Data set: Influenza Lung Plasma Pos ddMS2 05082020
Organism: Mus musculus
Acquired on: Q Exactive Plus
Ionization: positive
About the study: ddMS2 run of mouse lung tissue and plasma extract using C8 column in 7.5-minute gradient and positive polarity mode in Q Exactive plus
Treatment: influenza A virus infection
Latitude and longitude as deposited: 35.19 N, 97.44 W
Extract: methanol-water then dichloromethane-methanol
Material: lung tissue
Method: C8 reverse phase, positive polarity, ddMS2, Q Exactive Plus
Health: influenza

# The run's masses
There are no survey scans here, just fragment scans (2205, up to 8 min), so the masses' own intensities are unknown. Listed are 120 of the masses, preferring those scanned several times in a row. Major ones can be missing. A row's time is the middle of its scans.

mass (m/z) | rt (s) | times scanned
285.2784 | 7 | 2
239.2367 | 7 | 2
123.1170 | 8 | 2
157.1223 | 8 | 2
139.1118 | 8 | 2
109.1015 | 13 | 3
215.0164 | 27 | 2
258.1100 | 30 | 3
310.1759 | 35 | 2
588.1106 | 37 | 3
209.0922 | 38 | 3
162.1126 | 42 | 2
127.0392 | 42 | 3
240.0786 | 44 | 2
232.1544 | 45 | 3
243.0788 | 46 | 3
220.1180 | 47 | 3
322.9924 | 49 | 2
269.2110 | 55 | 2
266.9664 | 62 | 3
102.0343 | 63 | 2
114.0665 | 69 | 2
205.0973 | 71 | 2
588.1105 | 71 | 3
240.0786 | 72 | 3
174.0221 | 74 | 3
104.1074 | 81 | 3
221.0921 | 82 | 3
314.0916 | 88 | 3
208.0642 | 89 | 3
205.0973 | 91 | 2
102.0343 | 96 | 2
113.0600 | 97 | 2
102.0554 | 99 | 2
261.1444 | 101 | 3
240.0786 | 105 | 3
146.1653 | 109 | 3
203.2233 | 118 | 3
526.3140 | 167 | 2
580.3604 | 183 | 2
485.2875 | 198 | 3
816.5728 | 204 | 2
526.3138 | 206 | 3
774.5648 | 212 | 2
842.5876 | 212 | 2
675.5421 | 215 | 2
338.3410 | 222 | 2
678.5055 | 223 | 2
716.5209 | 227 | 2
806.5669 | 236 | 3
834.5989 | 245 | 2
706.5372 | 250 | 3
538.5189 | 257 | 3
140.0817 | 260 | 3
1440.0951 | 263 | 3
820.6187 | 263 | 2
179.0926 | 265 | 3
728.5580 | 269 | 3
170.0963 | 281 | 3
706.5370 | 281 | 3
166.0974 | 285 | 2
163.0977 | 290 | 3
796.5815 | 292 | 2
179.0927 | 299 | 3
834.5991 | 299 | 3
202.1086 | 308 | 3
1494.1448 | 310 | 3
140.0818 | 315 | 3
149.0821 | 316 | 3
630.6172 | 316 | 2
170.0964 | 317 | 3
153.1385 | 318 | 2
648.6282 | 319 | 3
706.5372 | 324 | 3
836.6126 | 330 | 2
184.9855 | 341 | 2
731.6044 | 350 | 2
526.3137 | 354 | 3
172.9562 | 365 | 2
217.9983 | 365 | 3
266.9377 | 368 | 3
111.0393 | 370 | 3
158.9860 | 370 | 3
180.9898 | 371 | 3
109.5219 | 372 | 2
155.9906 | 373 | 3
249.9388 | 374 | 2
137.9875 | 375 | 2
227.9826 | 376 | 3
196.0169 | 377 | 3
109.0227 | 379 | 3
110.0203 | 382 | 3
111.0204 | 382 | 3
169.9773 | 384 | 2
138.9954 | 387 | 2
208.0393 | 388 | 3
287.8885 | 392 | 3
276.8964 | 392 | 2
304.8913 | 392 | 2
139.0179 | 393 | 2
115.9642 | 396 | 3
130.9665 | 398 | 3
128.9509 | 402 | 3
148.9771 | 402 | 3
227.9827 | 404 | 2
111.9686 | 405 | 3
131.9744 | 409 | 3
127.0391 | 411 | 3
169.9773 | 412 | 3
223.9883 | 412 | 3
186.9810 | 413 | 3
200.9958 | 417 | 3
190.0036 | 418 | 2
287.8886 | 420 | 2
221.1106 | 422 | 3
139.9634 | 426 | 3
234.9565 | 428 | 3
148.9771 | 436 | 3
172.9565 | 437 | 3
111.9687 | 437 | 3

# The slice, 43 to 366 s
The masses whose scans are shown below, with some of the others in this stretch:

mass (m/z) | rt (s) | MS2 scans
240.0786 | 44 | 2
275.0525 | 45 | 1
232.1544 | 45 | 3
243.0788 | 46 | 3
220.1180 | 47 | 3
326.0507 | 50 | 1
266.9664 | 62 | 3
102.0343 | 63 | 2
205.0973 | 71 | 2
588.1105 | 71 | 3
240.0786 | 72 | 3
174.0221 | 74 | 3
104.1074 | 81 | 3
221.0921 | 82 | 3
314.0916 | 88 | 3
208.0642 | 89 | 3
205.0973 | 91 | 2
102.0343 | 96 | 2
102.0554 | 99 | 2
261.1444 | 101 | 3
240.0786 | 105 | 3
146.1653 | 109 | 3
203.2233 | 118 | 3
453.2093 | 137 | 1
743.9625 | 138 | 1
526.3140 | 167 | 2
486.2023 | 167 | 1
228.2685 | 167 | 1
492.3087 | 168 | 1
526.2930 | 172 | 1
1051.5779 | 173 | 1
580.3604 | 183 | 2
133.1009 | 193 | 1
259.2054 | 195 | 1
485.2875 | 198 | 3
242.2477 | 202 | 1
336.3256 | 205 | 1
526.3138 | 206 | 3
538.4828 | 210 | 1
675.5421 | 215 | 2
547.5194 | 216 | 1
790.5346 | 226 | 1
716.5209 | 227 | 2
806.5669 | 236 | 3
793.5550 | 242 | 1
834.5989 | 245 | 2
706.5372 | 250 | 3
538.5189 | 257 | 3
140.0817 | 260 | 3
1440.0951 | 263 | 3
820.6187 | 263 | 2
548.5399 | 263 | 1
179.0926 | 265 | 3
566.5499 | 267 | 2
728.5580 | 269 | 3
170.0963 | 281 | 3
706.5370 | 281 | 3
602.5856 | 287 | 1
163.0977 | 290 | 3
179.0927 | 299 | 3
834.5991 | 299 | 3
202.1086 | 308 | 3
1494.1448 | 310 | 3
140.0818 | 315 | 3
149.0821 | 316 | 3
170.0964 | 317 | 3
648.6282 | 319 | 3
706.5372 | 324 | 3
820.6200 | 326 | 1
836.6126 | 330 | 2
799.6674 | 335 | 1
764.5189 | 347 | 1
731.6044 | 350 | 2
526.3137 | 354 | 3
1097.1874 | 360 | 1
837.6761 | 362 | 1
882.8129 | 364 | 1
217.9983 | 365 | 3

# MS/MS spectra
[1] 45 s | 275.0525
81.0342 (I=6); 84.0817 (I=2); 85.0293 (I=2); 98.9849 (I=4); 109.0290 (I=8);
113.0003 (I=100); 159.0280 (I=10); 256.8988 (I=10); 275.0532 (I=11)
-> [M+H]+ of C7H15O9P; best candidate, uncertain: COP(=O)(O)OC1C(O)C(O)C(O)C(O)C1O. (p = 0.64).
Annotated peaks:
81.0342 C5H5O+
109.0290 C6H5O2+
113.0003 CH6O4P+
275.0532 C7H16O9P+ precursor
Structure candidates for C7H15O9P [M+H]+, most likely first:
0.64 COP(=O)(O)OC1C(O)C(O)C(O)C(O)C1O
0.36 none of these

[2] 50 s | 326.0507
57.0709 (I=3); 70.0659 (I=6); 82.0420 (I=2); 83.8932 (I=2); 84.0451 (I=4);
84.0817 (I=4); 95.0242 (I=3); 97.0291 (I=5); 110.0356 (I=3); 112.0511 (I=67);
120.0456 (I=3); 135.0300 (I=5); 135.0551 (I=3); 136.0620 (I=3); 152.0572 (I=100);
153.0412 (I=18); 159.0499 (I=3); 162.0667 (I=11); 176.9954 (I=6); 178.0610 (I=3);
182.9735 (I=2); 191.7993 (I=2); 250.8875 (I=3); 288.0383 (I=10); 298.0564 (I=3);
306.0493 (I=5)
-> Small ions: 112.0511 C4H6N3O+, 97.0291 C5H5O2+, 70.0659 C4H8N+.

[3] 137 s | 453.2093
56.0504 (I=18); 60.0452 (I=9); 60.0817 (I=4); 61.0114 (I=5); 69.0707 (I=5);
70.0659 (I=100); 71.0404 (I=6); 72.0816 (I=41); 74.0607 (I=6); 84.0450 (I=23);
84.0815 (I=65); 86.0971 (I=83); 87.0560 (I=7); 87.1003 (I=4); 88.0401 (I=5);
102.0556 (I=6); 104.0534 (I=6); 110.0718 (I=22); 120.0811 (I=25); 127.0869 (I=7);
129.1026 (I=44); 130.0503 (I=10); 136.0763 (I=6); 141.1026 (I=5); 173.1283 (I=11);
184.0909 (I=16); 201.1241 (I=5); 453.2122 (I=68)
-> Small ions: 136.0763 C8H10NO+, 130.0503 C5H8NO3+, 120.0811 C8H10N+, 110.0718 C5H8N3+, 102.0556 C4H8NO2+, 87.0560 C3H7N2O+, 86.0971 C5H12N+, 84.0815 C5H10N+, 84.0450 C4H6NO+, 74.0607 C3H8NO+, 72.0816 C4H10N+, 70.0659 C4H8N+, 60.0452 C2H6NO+, 56.0504 C3H6N+. Commonly read as 120.0811 (phenylalanine immonium), 110.0718 (histidine immonium), 84.0815 (lysine or pipecolate immonium), though other structures fit. Tentative formulas, best first: C19H29N6O7+, score 0.17.

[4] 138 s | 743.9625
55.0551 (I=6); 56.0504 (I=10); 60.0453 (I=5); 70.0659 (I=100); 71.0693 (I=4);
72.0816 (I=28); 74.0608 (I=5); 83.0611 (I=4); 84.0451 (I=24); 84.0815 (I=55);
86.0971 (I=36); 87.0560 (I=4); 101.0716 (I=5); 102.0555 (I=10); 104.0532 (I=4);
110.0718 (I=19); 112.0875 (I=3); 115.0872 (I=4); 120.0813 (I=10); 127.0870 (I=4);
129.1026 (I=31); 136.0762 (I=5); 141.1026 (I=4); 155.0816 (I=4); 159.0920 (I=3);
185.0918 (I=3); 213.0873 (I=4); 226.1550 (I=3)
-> Small ions: 120.0813 C8H10N+, 110.0718 C5H8N3+, 102.0555 C4H8NO2+, 86.0971 C5H12N+, 84.0815 C5H10N+, 84.0451 C4H6NO+, 72.0816 C4H10N+, 70.0659 C4H8N+, 56.0504 C3H6N+, 55.0551 C4H7+. Commonly read as 110.0718 (histidine immonium), 86.0971 (leucine or isoleucine immonium), 84.0815 (lysine or pipecolate immonium), though other structures fit.

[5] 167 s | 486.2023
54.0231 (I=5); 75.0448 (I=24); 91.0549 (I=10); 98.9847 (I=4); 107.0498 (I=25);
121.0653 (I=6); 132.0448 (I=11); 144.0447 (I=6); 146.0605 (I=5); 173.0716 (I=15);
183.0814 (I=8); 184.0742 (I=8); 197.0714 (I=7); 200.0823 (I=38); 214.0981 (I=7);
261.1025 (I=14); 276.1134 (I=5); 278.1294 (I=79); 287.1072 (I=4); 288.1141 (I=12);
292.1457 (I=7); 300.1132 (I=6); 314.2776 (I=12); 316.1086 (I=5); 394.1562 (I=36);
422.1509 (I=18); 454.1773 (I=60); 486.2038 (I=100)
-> Likely formula C28H27N3O5 ([M+H]+, ion C28H28N3O5+). (p = 0.95).
Annotated peaks:
75.0448 C3H7O2+
91.0549 C7H7+
107.0498 C7H7O+
121.0653 C8H9O+
132.0448 C8H6NO+
144.0447 C9H6NO+
146.0605 C9H8NO+
173.0716 C10H9N2O+
183.0814 C13H11O+
197.0714 C12H9N2O+
200.0823 C11H10N3O+
214.0981 C12H12N3O+
261.1025 C17H13N2O+
276.1134 C17H14N3O+
278.1294 C17H16N3O+
288.1141 C18H14N3O+
292.1457 C18H18N3O+
316.1086 C19H14N3O2+
394.1562 C25H20N3O2+ loss of C3H8O3
422.1509 C26H20N3O3+
454.1773 C27H24N3O4+ loss of CH4O
486.2038 C28H28N3O5+ precursor

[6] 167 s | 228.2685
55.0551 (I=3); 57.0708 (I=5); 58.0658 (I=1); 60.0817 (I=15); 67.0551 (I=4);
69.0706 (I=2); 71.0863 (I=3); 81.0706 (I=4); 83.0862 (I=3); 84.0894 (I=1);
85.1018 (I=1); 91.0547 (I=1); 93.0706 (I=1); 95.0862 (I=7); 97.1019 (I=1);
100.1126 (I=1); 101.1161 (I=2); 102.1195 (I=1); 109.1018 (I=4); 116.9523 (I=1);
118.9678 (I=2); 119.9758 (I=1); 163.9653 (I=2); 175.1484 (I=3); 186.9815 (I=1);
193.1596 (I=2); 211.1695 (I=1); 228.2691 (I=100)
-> Composition C15H34N+; not identified further. (p = 0.98).
Annotated peaks:
55.0551 C4H7+
57.0708 C4H9+
69.0706 C5H9+
71.0863 C5H11+
83.0862 C6H11+
85.1018 C6H13+
97.1019 C7H13+
228.2691 C15H34N+ precursor

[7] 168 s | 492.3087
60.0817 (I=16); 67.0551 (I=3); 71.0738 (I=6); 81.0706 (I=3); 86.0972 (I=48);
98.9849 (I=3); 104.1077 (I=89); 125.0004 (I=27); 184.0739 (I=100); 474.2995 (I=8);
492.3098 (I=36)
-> Lipid: LPC 16:2 (C24H46NO7P, [M+H]+).
Annotated peaks:
60.0817 C3H10N+
86.0972 C5H12N+
104.1077 C5H14NO+
125.0004 C2H6O4P+
184.0739 C5H15NO4P+
474.2995 C24H45NO6P+ loss of H2O
492.3098 C24H47NO7P+ precursor

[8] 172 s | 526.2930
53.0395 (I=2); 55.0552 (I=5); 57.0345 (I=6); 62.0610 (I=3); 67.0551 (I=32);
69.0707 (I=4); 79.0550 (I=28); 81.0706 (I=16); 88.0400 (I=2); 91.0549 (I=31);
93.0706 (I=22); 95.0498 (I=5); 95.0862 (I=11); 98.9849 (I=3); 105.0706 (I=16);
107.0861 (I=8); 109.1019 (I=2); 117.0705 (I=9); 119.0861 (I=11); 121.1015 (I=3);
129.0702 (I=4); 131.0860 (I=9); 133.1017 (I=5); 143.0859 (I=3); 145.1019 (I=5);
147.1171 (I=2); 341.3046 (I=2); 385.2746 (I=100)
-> lysophosphatidylethanolamine; LPE 22:6; C27H44NO7P; [M+H]+.
Annotated peaks:
55.0552 C4H7+
57.0345 C3H5O+
67.0551 C5H7+
79.0550 C6H7+
81.0706 C6H9+
91.0549 C7H7+
93.0706 C7H9+
95.0498 C6H7O+
95.0862 C7H11+
105.0706 C8H9+
107.0861 C8H11+
117.0705 C9H9+
119.0861 C9H11+
129.0702 C10H9+
131.0860 C10H11+
133.1017 C10H13+
145.1019 C11H13+

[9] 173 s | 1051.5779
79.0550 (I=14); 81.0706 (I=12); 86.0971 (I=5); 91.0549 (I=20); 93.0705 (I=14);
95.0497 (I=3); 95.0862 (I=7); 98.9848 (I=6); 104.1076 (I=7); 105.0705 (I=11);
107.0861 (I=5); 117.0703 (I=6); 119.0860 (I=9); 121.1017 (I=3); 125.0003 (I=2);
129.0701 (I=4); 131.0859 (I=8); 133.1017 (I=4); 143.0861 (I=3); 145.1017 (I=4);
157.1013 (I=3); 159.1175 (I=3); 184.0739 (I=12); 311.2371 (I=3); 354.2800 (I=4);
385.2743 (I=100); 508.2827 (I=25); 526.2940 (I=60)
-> Appears at about the same time as scan 8, and the two masses fit one molecule, C27H44NO7P, as [M+H]+ there and [2M+H]+ here. So this ion is probably C54H89N2O14P2+.
Annotated peaks:
79.0550 C6H7+
81.0706 C6H9+
86.0971 C5H12N+
91.0549 C7H7+
93.0705 C7H9+
95.0862 C7H11+
98.9848 H4O4P+
104.1076 C5H14NO+
105.0705 C8H9+
107.0861 C8H11+
117.0703 C9H9+
119.0860 C9H11+
131.0859 C10H11+
133.1017 C10H13+
145.1017 C11H13+
184.0739 C5H15NO4P+

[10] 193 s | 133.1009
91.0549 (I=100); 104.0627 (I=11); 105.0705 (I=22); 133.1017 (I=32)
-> Composition C10H13+; not identified further. May be an in-source fragment. (p = 0.99).
Annotated peaks:
91.0549 C7H7+ loss of C3H6
104.0627 C8H8+•
105.0705 C8H9+ loss of C2H4
133.1017 C10H13+ precursor

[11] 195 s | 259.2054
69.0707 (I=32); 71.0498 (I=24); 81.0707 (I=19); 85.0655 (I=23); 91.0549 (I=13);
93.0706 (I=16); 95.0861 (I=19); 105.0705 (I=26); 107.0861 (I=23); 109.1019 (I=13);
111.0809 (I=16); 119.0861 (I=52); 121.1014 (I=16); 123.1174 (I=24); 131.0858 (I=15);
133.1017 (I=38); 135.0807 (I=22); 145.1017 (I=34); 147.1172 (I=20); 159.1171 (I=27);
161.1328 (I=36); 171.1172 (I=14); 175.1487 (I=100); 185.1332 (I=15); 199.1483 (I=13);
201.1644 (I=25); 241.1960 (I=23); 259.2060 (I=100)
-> Composition C18H27O+; not identified further. (p = 1.00).
Annotated peaks:
69.0707 C5H9+
71.0498 C4H7O+
81.0707 C6H9+
85.0655 C5H9O+
91.0549 C7H7+
93.0706 C7H9+
95.0861 C7H11+
105.0705 C8H9+
107.0861 C8H11+
109.1019 C8H13+
111.0809 C7H11O+
119.0861 C9H11+
121.1014 C9H13+
123.1174 C9H15+
131.0858 C10H11+
133.1017 C10H13+
135.0807 C9H11O+
145.1017 C11H13+
147.1172 C11H15+
159.1171 C12H15+
161.1328 C12H17+ loss of C6H10O
171.1172 C13H15+ loss of C5H12O
175.1487 C13H19+ loss of C5H8O
185.1332 C14H17+ loss of C4H10O
199.1483 C15H19+ loss of C3H8O
201.1644 C15H21+ loss of C3H6O
241.1960 C18H25+ loss of H2O
259.2060 C18H27O+ precursor

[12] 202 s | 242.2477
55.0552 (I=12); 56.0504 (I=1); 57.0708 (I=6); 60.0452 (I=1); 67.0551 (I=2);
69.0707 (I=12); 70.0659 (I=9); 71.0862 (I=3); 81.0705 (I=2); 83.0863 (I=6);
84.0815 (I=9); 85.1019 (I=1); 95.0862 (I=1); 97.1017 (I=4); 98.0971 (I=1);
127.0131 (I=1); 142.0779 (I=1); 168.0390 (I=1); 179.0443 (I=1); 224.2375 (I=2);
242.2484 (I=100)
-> Likely formula C15H31NO ([M+H]+, ion C15H32NO+). (p = 0.93).
Annotated peaks:
55.0552 C4H7+
56.0504 C3H6N+
57.0708 C4H9+
60.0452 C2H6NO+
67.0551 C5H7+
69.0707 C5H9+
70.0659 C4H8N+
71.0862 C5H11+
81.0705 C6H9+
83.0863 C6H11+
84.0815 C5H10N+
85.1019 C6H13+
95.0862 C7H11+
97.1017 C7H13+
98.0971 C6H12N+
224.2375 C15H30N+ loss of H2O
242.2484 C15H32NO+ precursor

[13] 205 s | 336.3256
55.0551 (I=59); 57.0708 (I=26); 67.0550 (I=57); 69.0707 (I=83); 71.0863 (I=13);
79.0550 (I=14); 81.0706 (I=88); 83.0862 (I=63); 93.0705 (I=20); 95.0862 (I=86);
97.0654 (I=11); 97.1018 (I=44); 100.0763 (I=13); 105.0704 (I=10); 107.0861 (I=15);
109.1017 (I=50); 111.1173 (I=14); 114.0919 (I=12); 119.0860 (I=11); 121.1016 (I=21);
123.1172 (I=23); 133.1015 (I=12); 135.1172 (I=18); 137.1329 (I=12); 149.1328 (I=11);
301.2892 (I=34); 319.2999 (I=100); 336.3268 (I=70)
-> Composition C22H42NO+; not identified further. (p = 0.99).
Annotated peaks:
55.0551 C4H7+
57.0708 C4H9+
67.0550 C5H7+
69.0707 C5H9+
71.0863 C5H11+
79.0550 C6H7+
81.0706 C6H9+
83.0862 C6H11+
93.0705 C7H9+
95.0862 C7H11+
97.0654 C6H9O+
97.1018 C7H13+
100.0763 C5H10NO+
105.0704 C8H9+
107.0861 C8H11+
109.1017 C8H13+
111.1173 C8H15+
114.0919 C6H12NO+
119.0860 C9H11+
121.1016 C9H13+
123.1172 C9H15+
133.1015 C10H13+
135.1172 C10H15+
137.1329 C10H17+
149.1328 C11H17+
319.2999 C22H39O+ loss of NH3
336.3268 C22H42NO+ precursor

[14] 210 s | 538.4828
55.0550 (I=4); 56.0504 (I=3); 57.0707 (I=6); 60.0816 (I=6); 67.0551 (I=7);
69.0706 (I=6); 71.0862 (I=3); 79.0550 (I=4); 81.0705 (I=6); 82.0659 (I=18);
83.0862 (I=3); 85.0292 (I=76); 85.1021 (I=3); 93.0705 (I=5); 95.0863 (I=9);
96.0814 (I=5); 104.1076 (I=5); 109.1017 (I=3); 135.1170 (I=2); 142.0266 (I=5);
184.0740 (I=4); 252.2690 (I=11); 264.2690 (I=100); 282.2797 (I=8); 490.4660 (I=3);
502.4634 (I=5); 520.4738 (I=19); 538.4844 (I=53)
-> CAR 26:1, C33H63NO4, [M+H]+; acylcarnitine by its class-specific fragments.
Annotated peaks:
57.0707 C4H9+
60.0816 C3H10N+
67.0551 C5H7+
69.0706 C5H9+
79.0550 C6H7+
81.0705 C6H9+
82.0659 C5H8N+
85.0292 C4H5O2+
93.0705 C7H9+
95.0863 C7H11+
96.0814 C6H10N+
104.1076 C5H14NO+
252.2690 C17H34N+
264.2690 C18H34N+
282.2797 C18H36NO+
502.4634 C33H60NO2+ loss of 2 H2O
520.4738 C33H62NO3+ loss of H2O
538.4844 C33H64NO4+ precursor

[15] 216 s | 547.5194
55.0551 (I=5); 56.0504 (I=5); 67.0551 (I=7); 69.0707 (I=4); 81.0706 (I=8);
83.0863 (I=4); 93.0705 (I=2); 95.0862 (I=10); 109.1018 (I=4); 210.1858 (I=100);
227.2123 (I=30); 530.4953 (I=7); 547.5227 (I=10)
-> Best ion formula, uncertain: C35H67N2O2+. (p = 0.73).
Annotated peaks:
55.0551 C4H7+
56.0504 C3H6N+
67.0551 C5H7+
69.0707 C5H9+
81.0706 C6H9+
83.0863 C6H11+
95.0862 C7H11+
210.1858 C13H24NO+
227.2123 C13H27N2O+
530.4953 C35H64NO2+ loss of NH3
547.5227 C35H67N2O2+ precursor

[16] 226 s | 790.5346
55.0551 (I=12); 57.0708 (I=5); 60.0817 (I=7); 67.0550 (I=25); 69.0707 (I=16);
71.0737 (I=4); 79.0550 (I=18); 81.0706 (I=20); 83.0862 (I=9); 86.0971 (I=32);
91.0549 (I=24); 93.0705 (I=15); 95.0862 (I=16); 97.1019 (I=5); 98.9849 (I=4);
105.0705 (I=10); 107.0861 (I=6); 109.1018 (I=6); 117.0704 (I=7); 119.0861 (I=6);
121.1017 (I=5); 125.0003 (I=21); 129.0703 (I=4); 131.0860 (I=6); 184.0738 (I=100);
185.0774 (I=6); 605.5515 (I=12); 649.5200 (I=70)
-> Composition C45H77NO8P+; not identified further. (p = 1.00).
Annotated peaks:
55.0551 C4H7+
57.0708 C4H9+
60.0817 C3H10N+
67.0550 C5H7+
69.0707 C5H9+
79.0550 C6H7+
81.0706 C6H9+
83.0862 C6H11+
86.0971 C5H12N+
91.0549 C7H7+
93.0705 C7H9+
95.0862 C7H11+
97.1019 C7H13+
98.9849 H4O4P+
105.0705 C8H9+
107.0861 C8H11+
109.1018 C8H13+
117.0704 C9H9+
119.0861 C9H11+
121.1017 C9H13+
125.0003 C2H6O4P+
129.0703 C10H9+
131.0860 C10H11+
184.0738 C5H15NO4P+
605.5515 C39H73O4+

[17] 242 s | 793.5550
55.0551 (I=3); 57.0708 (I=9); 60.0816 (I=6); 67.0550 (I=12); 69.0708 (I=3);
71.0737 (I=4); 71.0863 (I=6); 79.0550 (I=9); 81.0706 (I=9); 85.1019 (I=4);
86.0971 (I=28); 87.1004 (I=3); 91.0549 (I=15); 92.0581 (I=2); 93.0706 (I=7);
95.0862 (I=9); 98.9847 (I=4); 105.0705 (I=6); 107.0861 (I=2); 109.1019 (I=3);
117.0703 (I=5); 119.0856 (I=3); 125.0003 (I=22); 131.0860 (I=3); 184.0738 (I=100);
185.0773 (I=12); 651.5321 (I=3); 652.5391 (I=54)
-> Composition C45H79NO8P+; not identified further. The selected precursor is its M+1 isotope peak. (p = 0.97)

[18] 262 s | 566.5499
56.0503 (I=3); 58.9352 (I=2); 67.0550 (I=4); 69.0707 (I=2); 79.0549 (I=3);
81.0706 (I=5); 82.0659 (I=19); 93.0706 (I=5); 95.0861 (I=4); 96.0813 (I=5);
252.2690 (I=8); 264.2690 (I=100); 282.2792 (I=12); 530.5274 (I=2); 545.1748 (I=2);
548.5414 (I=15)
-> Cer 18:1;O2/18:0, C36H71NO3, [M+H]+; ceramide by its class-specific fragments.
Annotated peaks:
67.0550 C5H7+
81.0706 C6H9+
82.0659 C5H8N+
93.0706 C7H9+
96.0813 C6H10N+
252.2690 C17H34N+
264.2690 C18H34N+
548.5414 C36H70NO2+ loss of H2O

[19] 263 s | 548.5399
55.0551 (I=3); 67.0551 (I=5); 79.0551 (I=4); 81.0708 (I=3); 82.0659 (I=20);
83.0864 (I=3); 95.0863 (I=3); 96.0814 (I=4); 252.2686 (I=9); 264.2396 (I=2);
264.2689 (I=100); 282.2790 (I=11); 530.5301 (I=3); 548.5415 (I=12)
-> Appears at about the same time as scan 18, and together they fit one molecule, C36H71NO3, as [M+H]+ there and [M+H-H2O]+ here. The ion is then C36H70NO2+.
Annotated peaks:
67.0551 C5H7+
79.0551 C6H7+
82.0659 C5H8N+
96.0814 C6H10N+
264.2689 C18H34N+
548.5415 C36H70NO2+ precursor

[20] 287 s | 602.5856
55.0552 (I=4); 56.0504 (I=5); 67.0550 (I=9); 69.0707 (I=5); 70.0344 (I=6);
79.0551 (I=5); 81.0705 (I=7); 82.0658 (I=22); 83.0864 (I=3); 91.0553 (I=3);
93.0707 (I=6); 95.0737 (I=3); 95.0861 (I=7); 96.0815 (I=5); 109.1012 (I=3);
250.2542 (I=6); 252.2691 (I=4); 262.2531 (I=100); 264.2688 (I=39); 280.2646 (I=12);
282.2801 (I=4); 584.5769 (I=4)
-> Composition C40H76NO2+; not identified further.

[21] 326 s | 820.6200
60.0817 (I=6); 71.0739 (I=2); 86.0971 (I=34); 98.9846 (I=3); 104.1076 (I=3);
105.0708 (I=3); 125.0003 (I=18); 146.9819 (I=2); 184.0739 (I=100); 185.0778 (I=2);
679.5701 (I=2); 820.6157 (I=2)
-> Likely formula C48H86NO7P ([M+H]+, ion C48H87NO7P+). (p = 0.92).
Annotated peaks:
60.0817 C3H10N+
86.0971 C5H12N+
125.0003 C2H6O4P+
184.0739 C5H15NO4P+

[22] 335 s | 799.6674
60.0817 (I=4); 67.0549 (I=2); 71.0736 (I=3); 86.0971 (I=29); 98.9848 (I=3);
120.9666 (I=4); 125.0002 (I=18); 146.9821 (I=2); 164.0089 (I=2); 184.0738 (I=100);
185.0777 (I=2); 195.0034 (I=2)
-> Composition C46H92N2O6P+; not identified further. (p = 1.00).
Annotated peaks:
60.0817 C3H10N+
86.0971 C5H12N+
125.0002 C2H6O4P+
184.0738 C5H15NO4P+

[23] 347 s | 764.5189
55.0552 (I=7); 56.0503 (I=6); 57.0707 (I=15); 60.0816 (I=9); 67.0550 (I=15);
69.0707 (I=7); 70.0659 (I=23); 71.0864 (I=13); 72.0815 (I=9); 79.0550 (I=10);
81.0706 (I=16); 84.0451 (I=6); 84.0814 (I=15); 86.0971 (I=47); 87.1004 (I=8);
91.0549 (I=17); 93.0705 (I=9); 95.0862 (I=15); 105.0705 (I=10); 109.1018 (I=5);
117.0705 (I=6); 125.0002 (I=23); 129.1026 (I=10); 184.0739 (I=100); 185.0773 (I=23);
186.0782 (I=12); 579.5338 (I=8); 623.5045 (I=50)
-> Best ion formula, uncertain: C43H75NO8P+. (p = 0.76).
Annotated peaks:
55.0552 C4H7+
56.0503 C3H6N+
57.0707 C4H9+
60.0816 C3H10N+
67.0550 C5H7+
69.0707 C5H9+
70.0659 C4H8N+
71.0864 C5H11+
72.0815 C4H10N+
79.0550 C6H7+
81.0706 C6H9+
84.0451 C4H6NO+
84.0814 C5H10N+
86.0971 C5H12N+
91.0549 C7H7+
93.0705 C7H9+
95.0862 C7H11+
105.0705 C8H9+
109.1018 C8H13+
117.0705 C9H9+
125.0002 C2H6O4P+
184.0739 C5H15NO4P+

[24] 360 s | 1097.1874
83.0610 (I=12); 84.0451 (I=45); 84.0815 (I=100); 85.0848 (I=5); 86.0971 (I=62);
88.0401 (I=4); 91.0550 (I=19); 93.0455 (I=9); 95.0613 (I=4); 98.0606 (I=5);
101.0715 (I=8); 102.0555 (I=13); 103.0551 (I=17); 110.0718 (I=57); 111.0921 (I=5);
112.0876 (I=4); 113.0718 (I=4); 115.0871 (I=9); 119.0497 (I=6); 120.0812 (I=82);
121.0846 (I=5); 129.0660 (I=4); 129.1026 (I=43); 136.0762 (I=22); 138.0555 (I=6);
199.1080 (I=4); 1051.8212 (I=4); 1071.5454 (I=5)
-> Small ions: 120.0812 C8H10N+, 115.0871 C5H11N2O+, 110.0718 C5H8N3+, 103.0551 C8H7+, 102.0555 C4H8NO2+, 101.0715 C4H9N2O+, 98.0606 C5H8NO+, 93.0455 C5H5N2+, 91.0550 C7H7+, 86.0971 C5H12N+, 84.0815 C5H10N+, 84.0451 C4H6NO+, 83.0610 C4H7N2+. Commonly read as 120.0812 (phenylalanine immonium), 110.0718 (histidine immonium), 91.0550 (benzyl or tropylium), though other structures fit.

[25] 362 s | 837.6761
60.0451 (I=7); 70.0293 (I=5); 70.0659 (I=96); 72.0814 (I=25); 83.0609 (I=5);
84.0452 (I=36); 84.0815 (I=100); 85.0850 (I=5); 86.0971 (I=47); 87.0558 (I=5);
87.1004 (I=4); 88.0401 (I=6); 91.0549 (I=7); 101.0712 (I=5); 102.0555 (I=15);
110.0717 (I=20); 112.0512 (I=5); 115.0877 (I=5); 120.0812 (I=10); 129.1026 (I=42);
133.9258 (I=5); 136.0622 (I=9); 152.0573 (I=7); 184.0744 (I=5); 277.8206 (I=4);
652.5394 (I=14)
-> Small ions: 120.0812 C8H10N+, 110.0717 C5H8N3+, 102.0555 C4H8NO2+, 91.0549 C7H7+, 88.0401 C3H6NO2+, 87.0558 C3H7N2O+, 86.0971 C5H12N+, 84.0815 C5H10N+, 84.0452 C4H6NO+, 72.0814 C4H10N+, 70.0659 C4H8N+, 60.0451 C2H6NO+. Commonly read as 110.0717 (histidine immonium), 84.0815 (lysine or pipecolate immonium), 84.0452 (glutamate or glutamine fragment), though other structures fit.

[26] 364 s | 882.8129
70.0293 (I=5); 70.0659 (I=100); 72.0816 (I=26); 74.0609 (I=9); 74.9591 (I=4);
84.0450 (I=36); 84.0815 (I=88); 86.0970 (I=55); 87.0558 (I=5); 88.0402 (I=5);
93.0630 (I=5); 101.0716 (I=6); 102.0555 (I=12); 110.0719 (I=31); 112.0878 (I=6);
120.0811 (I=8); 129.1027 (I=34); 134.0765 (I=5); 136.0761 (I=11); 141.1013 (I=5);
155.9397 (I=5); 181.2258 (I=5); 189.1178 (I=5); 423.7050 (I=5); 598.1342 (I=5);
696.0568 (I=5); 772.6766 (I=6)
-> Small ions: 120.0811 C8H10N+, 110.0719 C5H8N3+, 102.0555 C4H8NO2+, 101.0716 C4H9N2O+, 88.0402 C3H6NO2+, 86.0970 C5H12N+, 84.0815 C5H10N+, 84.0450 C4H6NO+, 74.0609 C3H8NO+, 72.0816 C4H10N+, 70.0659 C4H8N+. Commonly read as 110.0719 (histidine immonium), 86.0970 (leucine or isoleucine immonium), 84.0815 (lysine or pipecolate immonium), though other structures fit.

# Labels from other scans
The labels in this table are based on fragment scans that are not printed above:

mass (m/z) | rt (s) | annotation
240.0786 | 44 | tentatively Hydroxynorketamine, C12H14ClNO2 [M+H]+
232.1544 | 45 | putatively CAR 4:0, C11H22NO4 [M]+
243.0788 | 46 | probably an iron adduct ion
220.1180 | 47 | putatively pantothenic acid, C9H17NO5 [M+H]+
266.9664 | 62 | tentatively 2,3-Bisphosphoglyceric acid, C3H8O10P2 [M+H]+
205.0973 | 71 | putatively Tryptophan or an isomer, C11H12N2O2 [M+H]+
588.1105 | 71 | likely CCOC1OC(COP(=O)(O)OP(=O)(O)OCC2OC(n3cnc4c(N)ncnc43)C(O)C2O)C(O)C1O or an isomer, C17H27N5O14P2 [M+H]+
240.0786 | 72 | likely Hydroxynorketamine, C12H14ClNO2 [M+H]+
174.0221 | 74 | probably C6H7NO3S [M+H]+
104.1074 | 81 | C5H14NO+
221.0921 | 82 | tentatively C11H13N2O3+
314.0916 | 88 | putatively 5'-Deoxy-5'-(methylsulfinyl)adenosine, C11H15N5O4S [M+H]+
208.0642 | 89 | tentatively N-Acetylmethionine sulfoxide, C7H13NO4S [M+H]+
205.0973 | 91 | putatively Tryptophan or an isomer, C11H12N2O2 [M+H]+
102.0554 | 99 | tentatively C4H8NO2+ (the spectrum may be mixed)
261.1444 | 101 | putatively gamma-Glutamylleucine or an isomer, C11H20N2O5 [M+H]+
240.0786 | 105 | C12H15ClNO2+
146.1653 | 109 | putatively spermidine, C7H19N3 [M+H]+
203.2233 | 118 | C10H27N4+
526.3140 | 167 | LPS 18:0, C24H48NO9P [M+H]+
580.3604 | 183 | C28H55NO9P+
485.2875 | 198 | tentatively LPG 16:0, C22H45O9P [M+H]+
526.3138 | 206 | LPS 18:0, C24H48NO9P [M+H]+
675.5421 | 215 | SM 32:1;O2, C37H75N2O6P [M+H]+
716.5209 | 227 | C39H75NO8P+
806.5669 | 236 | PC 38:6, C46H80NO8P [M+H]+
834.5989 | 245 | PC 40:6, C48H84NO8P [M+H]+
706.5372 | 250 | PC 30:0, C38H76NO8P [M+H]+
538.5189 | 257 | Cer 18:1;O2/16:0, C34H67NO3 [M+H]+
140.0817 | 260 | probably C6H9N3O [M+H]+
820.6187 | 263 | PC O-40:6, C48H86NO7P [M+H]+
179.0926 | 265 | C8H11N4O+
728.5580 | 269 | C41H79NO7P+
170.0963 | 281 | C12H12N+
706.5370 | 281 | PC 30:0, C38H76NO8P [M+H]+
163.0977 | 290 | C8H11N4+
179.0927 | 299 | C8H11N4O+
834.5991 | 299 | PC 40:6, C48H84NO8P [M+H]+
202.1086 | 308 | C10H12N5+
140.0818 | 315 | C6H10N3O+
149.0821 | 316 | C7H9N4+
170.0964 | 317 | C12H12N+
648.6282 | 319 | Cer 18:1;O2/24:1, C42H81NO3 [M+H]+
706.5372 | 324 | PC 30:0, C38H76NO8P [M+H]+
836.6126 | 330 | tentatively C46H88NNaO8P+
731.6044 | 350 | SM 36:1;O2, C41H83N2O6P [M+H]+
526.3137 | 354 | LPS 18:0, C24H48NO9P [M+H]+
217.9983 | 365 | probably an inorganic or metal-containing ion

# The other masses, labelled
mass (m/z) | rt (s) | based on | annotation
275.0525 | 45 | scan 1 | tentatively COP(=O)(O)OC1C(O)C(O)C(O)C(O)C1O, C7H15O9P [M+H]+
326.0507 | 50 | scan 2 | not assigned
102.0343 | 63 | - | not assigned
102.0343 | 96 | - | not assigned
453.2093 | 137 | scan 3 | not assigned
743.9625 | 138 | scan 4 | not assigned
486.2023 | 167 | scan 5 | probably C28H27N3O5 [M+H]+
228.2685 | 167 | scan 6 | C15H34N+
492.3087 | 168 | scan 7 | LPC 16:2, C24H46NO7P [M+H]+
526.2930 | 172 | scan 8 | LPE 22:6, C27H44NO7P [M+H]+
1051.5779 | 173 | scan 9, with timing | probably [2M+H]+ of the molecule that gives 526.2930 (LPE 22:6)
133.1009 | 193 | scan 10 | C10H13+
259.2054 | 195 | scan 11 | C18H27O+
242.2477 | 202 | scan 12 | probably C15H31NO [M+H]+
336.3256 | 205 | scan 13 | C22H42NO+
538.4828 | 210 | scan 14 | CAR 26:1, C33H63NO4 [M+H]+
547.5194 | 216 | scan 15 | tentatively C35H67N2O2+
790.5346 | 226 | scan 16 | C45H77NO8P+
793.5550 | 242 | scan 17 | perhaps an isotope peak of C45H79NO8P+
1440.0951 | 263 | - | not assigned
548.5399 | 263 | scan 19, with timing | probably [M+H-H2O]+ of the molecule that gives 566.5499 (Cer 18:1;O2/18:0)
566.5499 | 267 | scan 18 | Cer 18:1;O2/18:0, C36H71NO3 [M+H]+
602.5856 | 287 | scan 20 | probably C40H76NO2+
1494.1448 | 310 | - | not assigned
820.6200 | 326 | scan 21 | probably C48H86NO7P [M+H]+
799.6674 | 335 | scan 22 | C46H92N2O6P+
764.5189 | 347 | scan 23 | tentatively C43H75NO8P+
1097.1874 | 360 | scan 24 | not assigned
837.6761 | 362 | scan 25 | not assigned
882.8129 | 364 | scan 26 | not assigned

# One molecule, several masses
- At 172 s, 2 masses probably come from one molecule, LPE 22:6 (C27H44NO7P): 526.2930 [M+H]+ and 1051.5779 [2M+H]+.
- At 267 s, 2 masses probably come from one molecule, Cer 18:1;O2/18:0 (C36H71NO3): 566.5499 [M+H]+ and 548.5399 [M+H-H2O]+.